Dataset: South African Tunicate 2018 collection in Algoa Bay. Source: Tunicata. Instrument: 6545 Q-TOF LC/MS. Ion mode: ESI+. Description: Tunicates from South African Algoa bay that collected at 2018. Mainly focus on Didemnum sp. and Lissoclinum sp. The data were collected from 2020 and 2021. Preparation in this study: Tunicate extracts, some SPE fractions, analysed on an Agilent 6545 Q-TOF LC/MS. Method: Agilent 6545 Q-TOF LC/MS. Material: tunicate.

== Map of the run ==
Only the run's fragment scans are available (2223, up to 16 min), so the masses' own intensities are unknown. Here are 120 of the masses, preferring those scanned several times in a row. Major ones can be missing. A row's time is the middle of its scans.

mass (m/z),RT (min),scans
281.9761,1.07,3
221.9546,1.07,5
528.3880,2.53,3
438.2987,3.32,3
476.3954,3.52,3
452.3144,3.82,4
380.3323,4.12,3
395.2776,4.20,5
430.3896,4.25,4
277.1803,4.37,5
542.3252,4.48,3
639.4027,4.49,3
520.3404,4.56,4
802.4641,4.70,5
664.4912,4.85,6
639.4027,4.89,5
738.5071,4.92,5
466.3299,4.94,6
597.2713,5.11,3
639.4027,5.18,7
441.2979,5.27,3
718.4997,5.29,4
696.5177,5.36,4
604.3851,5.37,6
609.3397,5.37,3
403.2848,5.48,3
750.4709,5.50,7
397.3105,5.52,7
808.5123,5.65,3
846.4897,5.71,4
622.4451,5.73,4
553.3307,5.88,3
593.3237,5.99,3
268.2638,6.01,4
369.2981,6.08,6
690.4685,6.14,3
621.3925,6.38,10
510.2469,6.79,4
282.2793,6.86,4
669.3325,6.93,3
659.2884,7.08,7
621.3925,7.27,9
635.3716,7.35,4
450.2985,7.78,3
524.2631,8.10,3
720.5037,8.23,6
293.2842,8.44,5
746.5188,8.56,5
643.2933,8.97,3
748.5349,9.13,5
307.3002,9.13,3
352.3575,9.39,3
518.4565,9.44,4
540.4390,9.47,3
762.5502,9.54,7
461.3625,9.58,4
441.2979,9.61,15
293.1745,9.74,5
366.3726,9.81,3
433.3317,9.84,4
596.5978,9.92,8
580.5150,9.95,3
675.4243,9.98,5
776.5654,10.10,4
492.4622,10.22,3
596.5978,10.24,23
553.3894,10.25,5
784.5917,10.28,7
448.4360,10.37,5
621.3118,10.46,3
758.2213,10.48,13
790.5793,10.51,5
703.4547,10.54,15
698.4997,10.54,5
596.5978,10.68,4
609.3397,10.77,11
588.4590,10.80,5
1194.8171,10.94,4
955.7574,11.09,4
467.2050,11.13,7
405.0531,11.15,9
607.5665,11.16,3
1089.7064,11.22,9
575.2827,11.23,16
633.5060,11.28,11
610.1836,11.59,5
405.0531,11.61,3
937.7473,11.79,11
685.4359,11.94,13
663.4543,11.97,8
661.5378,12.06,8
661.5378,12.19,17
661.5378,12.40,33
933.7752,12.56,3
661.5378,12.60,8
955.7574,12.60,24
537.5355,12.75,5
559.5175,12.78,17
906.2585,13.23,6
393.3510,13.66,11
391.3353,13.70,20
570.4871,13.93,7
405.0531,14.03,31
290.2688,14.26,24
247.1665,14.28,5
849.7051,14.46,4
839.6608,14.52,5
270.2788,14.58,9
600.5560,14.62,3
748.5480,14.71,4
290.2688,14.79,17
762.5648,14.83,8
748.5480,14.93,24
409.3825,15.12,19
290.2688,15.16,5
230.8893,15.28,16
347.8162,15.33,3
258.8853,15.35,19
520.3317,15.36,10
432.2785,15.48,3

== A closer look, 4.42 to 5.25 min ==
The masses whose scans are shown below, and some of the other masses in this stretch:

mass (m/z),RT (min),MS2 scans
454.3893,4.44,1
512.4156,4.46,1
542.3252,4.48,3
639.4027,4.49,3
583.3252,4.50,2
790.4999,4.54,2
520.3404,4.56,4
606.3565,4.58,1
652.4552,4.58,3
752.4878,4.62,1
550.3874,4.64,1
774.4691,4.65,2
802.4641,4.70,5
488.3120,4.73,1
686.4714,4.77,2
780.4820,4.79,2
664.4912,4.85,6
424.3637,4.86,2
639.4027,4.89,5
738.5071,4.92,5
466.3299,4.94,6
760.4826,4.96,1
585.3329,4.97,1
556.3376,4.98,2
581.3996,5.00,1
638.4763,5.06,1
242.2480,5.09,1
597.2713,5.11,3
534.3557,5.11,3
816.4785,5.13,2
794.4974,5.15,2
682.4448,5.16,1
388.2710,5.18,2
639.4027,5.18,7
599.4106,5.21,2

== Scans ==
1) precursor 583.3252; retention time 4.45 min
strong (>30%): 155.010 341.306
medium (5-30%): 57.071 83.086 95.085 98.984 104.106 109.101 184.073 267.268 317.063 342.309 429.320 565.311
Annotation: Likely the lipid LPI 18:0 (C27H53O12P, [M+H-H2O]+). Confidence 0.80.
Assigned peaks: 57.071: C4H9+; 83.086: C6H11+; 95.085: C7H11+; 98.984: H4O4P+; 109.101: C8H13+; 155.010: C3H8O5P+; 267.268: C18H35O+; 317.063: C9H18O10P+; 341.306: C21H41O3+; 429.320: C24H45O6+ (loss of C3H7O5P); 565.311: C27H50O10P+ (loss of H2O)

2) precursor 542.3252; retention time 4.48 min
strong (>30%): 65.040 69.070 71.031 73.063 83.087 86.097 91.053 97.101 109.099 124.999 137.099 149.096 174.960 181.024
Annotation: Best ion formula, uncertain: C28H49NO7P+. This scan alone may not settle the call.

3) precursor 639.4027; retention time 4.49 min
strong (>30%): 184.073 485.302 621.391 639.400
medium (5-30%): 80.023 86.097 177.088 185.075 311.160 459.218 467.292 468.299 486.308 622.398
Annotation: Neutral losses: H2O to 621.391. By mass alone: 86.097 C5H12N+. No formula scored well. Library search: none.

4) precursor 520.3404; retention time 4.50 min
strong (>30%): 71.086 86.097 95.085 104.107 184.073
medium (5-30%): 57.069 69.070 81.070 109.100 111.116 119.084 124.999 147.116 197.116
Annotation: [M+H]+ of LPC 18:2, C26H50NO7P (rule-based lipid annotation).
Assigned peaks: 69.070: C5H9+; 71.086: C5H11+; 81.070: C6H9+; 86.097: C5H12N+; 95.085: C7H11+; 104.107: C5H14NO+; 111.116: C8H15+; 119.084: C9H11+; 124.999: C2H6O4P+; 147.116: C11H15+

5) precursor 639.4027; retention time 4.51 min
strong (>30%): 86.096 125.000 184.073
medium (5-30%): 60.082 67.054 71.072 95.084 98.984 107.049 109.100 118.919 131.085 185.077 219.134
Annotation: By mass alone: 109.100 C8H13+, 86.096 C5H12N+, 67.054 C5H7+. No formula scored well. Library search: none.

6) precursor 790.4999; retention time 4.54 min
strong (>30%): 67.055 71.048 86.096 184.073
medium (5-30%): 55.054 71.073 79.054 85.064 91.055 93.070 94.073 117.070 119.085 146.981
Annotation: Best ion formula, uncertain: C42H74NNaO9P+. This scan alone may not settle the call. Confidence 0.72.
Assigned peaks: 55.054: C4H7+; 67.055: C5H7+; 71.048: C4H7O+; 79.054: C6H7+; 86.096: C5H12N+; 91.055: C7H7+; 93.070: C7H9+; 117.070: C9H9+; 119.085: C9H11+; 146.981: C2H5NaO4P+

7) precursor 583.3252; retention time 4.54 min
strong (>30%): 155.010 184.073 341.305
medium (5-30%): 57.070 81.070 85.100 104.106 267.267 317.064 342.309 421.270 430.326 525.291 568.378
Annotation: Neutral losses: C6H10O5 to 421.270. By mass alone: 104.106 C5H14NO+, 81.070 C6H9+, 57.070 C4H9+. Commonly read as 104.106 (choline), though other structures fit. No formula scored well. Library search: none.

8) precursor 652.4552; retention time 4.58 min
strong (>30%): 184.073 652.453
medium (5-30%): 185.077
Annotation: The ion is C33H67NO9P+. Confidence 0.99. Class: Glycerophospholipids.

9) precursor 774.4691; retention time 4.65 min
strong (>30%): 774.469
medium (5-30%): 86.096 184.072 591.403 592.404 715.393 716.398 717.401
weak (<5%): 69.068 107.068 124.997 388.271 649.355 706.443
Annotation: Neutral losses: C3H9N to 715.393. By mass alone: 86.096 C5H12N+. No formula scored well. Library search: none.

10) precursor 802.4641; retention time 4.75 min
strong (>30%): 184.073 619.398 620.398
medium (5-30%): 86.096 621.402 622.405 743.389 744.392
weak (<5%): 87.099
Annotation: Likely the lipid PS 36:6 (C42H70NO10P, [M+Na]+). This ion alone may not settle the call. Confidence 0.82.
Assigned peaks: 86.096: C5H12N+; 743.389: C39H61NaO10P+ (loss of C3H9N)

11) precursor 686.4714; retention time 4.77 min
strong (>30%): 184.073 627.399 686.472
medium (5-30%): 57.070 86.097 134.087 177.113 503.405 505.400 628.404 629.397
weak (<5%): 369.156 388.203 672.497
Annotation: Best ion formula, uncertain: C35H70NNaO8P+. Confidence 0.74. Class: Glycerophospholipids.
Assigned peaks: 57.070: C4H9+; 86.097: C5H12N+; 503.405: C30H56NaO4+ (loss of C5H14NO4P); 627.399: C32H61NaO8P+ (loss of C3H9N); 686.472: precursor

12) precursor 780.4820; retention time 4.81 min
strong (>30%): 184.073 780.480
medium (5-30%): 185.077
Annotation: Likely the lipid PS 36:6 (C42H70NO10P, [M+H]+). Confidence 0.88.

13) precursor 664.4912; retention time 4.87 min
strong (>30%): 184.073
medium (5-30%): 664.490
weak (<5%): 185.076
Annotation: [M+H]+ of PC 27:0, C35H70NO8P (rule-based lipid annotation).

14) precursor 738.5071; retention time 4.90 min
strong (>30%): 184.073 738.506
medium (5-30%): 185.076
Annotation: The ion is C41H73NO8P+. Confidence 0.99. Class: Glycerophospholipids.

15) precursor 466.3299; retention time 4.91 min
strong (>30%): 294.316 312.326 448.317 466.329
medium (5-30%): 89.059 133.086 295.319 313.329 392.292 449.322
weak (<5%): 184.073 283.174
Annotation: Ion C23H49NO6P+, likely [M+H]+ of C23H48NO6P; structure open. Confidence 0.94. Class: Glycerophospholipids.
Assigned peaks: 294.316: C20H40N+ (loss of C3H9O6P); 312.326: C20H42NO+ (loss of C3H7O5P); 392.292: C20H43NO4P+ (loss of C3H6O2); 448.317: C23H47NO5P+ (loss of H2O); 466.329: precursor

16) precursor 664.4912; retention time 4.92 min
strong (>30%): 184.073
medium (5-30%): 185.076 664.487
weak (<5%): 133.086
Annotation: phosphatidylcholine; PC 27:0; C35H70NO8P; [M+H]+.

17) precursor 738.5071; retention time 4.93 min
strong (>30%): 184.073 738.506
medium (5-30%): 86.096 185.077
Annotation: The ion is C41H73NO8P+. Confidence 0.99. Class: Glycerophospholipids.
Assigned peaks: 86.096: C5H12N+; 738.506: precursor

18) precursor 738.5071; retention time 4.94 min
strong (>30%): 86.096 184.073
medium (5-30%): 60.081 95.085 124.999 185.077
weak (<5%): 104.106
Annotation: The ion is C41H73NO8P+. Confidence 0.97. Class: Glycerophospholipids. This scan alone may not settle the call.
Assigned peaks: 60.081: C3H10N+; 86.096: C5H12N+; 95.085: C7H11+; 124.999: C2H6O4P+

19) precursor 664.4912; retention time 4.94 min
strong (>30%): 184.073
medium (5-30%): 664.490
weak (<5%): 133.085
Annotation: Fragments are those of a phosphatidylcholine. Mass fits PC 27:0, C35H70NO8P, as [M+H]+.

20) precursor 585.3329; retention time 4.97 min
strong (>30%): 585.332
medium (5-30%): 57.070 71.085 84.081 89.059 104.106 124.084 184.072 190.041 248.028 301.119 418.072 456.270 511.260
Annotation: By mass alone: 89.059 C4H9O2+, 84.081 C5H10N+, 71.085 C5H11+, 57.070 C4H9+. Commonly read as 89.059 (polyethylene glycol unit), 84.081 (lysine or pipecolate immonium), though other structures fit. No formula scored well. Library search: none.

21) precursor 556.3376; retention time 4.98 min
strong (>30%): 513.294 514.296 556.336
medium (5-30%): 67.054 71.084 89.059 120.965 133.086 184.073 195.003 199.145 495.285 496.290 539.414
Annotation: Tentatively the lipid LPE 22:2 (C27H52NO7P, [M+Na]+). Confidence 0.54.
Assigned peaks: 67.054: C5H7+; 195.003: C3H9NaO6P+; 495.285: C25H45NaO6P+ (loss of C2H7NO); 513.294: C25H47NaO7P+ (loss of C2H5N); 556.336: precursor

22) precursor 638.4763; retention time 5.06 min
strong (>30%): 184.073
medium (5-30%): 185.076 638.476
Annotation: Tentatively the lipid PC O-25:0;O (C33H68NO8P, [M+H]+). Confidence 0.87.

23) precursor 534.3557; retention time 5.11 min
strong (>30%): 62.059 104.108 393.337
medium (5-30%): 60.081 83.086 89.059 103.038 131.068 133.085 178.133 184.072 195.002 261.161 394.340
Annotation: The ion is C27H53NO7P+. Confidence 0.91. Class: Glycerophospholipids.
Assigned peaks: 60.081: C3H10N+; 83.086: C6H11+; 103.038: C4H7O3+; 104.108: C5H14NO+; 261.161: C13H26O3P+; 393.337: C25H45O3+ (loss of C2H8NO4P)

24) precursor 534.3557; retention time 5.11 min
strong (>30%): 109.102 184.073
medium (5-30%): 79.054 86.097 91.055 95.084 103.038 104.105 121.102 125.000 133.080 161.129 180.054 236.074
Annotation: [M+H]+ of LPC 19:2, C27H52NO7P (rule-based lipid annotation). The chain is known only by its carbons and double bonds.
Assigned peaks: 79.054: C6H7+; 86.097: C5H12N+; 91.055: C7H7+; 103.038: C4H7O3+; 109.102: C8H13+; 121.102: C9H13+; 125.000: C2H6O4P+

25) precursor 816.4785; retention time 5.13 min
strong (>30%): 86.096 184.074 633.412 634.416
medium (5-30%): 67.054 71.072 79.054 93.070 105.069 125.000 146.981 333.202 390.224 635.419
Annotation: Tentatively the lipid PS 37:6 (C43H72NO10P, [M+Na]+). This ion alone may not settle the call. Confidence 0.66.
Assigned peaks: 67.054: C5H7+; 79.054: C6H7+; 86.096: C5H12N+; 93.070: C7H9+; 105.069: C8H9+; 146.981: C2H5NaO4P+; 333.202: C18H30NaO4+

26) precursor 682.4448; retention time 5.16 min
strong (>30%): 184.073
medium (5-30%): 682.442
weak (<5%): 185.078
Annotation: The ion is C37H65NO8P+. Confidence 0.92. Class: Glycerophospholipids.

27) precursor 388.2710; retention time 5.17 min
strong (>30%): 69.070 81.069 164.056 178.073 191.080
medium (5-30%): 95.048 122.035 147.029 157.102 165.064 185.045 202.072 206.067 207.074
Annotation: By mass alone: 122.035 C5H4N3O+, 81.069 C6H9+, 69.070 C5H9+. Formula candidates: C21H34N5O2+, score 0.21. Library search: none.

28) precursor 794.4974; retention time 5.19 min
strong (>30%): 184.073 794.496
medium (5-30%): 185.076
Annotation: Elutes with scan 25, and together they fit one molecule, C43H72NO10P, as [M+Na]+ there and [M+H]+ here. Tentatively the lipid PS 37:6 (C43H72NO10P, [M+H]+). Confidence 0.69.

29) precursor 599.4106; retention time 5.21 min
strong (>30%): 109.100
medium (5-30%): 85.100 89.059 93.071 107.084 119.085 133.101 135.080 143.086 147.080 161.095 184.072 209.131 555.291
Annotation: By mass alone: 143.086 C11H11+, 133.101 C10H13+, 119.085 C9H11+, 89.059 C4H9O2+, 85.100 C6H13+. Commonly read as 89.059 (polyethylene glycol unit), though other structures fit. No formula scored well. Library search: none.

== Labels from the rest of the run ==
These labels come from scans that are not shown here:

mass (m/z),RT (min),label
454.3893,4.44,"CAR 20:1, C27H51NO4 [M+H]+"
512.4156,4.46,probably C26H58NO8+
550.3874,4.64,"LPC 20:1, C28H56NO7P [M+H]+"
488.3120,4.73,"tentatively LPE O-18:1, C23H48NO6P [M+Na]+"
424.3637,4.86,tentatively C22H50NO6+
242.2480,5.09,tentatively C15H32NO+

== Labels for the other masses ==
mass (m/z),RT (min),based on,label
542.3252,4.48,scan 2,tentatively C28H49NO7P+
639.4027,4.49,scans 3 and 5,unknown
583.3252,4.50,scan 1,"likely LPI 18:0, C27H53O12P [M+H-H2O]+"
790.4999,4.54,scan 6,tentatively C42H74NNaO9P+
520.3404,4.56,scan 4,"LPC 18:2, C26H50NO7P [M+H]+"
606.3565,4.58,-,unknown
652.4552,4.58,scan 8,C33H67NO9P+
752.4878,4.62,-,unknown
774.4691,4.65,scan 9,unknown
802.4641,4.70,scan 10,"likely PS 36:6, C42H70NO10P [M+Na]+"
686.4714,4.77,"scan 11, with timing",probably [M+Na]+ of the molecule that gives 664.4912 (PC 27:0)
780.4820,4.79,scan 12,"likely PS 36:6, C42H70NO10P [M+H]+"
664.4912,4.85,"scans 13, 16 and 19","PC 27:0, C35H70NO8P [M+H]+"
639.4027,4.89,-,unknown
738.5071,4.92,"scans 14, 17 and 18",C41H73NO8P+
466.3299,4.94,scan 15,probably C23H48NO6P [M+H]+
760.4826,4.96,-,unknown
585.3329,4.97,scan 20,unknown
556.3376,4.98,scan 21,"tentatively LPE 22:2, C27H52NO7P [M+Na]+"
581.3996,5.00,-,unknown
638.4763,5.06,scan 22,"tentatively PC O-25:0;O, C33H68NO8P [M+H]+"
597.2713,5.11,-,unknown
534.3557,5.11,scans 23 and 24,"LPC 19:2, C27H52NO7P [M+H]+"
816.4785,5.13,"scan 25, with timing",probably [M+Na]+ of the molecule that gives 794.4974 (tentatively PS 37:6)
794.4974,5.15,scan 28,"tentatively PS 37:6, C43H72NO10P [M+H]+"
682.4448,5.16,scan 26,C37H65NO8P+
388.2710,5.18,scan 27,unknown
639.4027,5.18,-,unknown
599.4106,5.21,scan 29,unknown

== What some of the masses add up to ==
- At 4.85 min, 2 masses probably come from one molecule, PC 27:0 (C35H70NO8P): 664.4912 [M+H]+ and 686.4714 [M+Na]+.
- At 5.15 min, 2 masses probably come from one molecule, tentatively PS 37:6 (C43H72NO10P): 794.4974 [M+H]+ and 816.4785 [M+Na]+.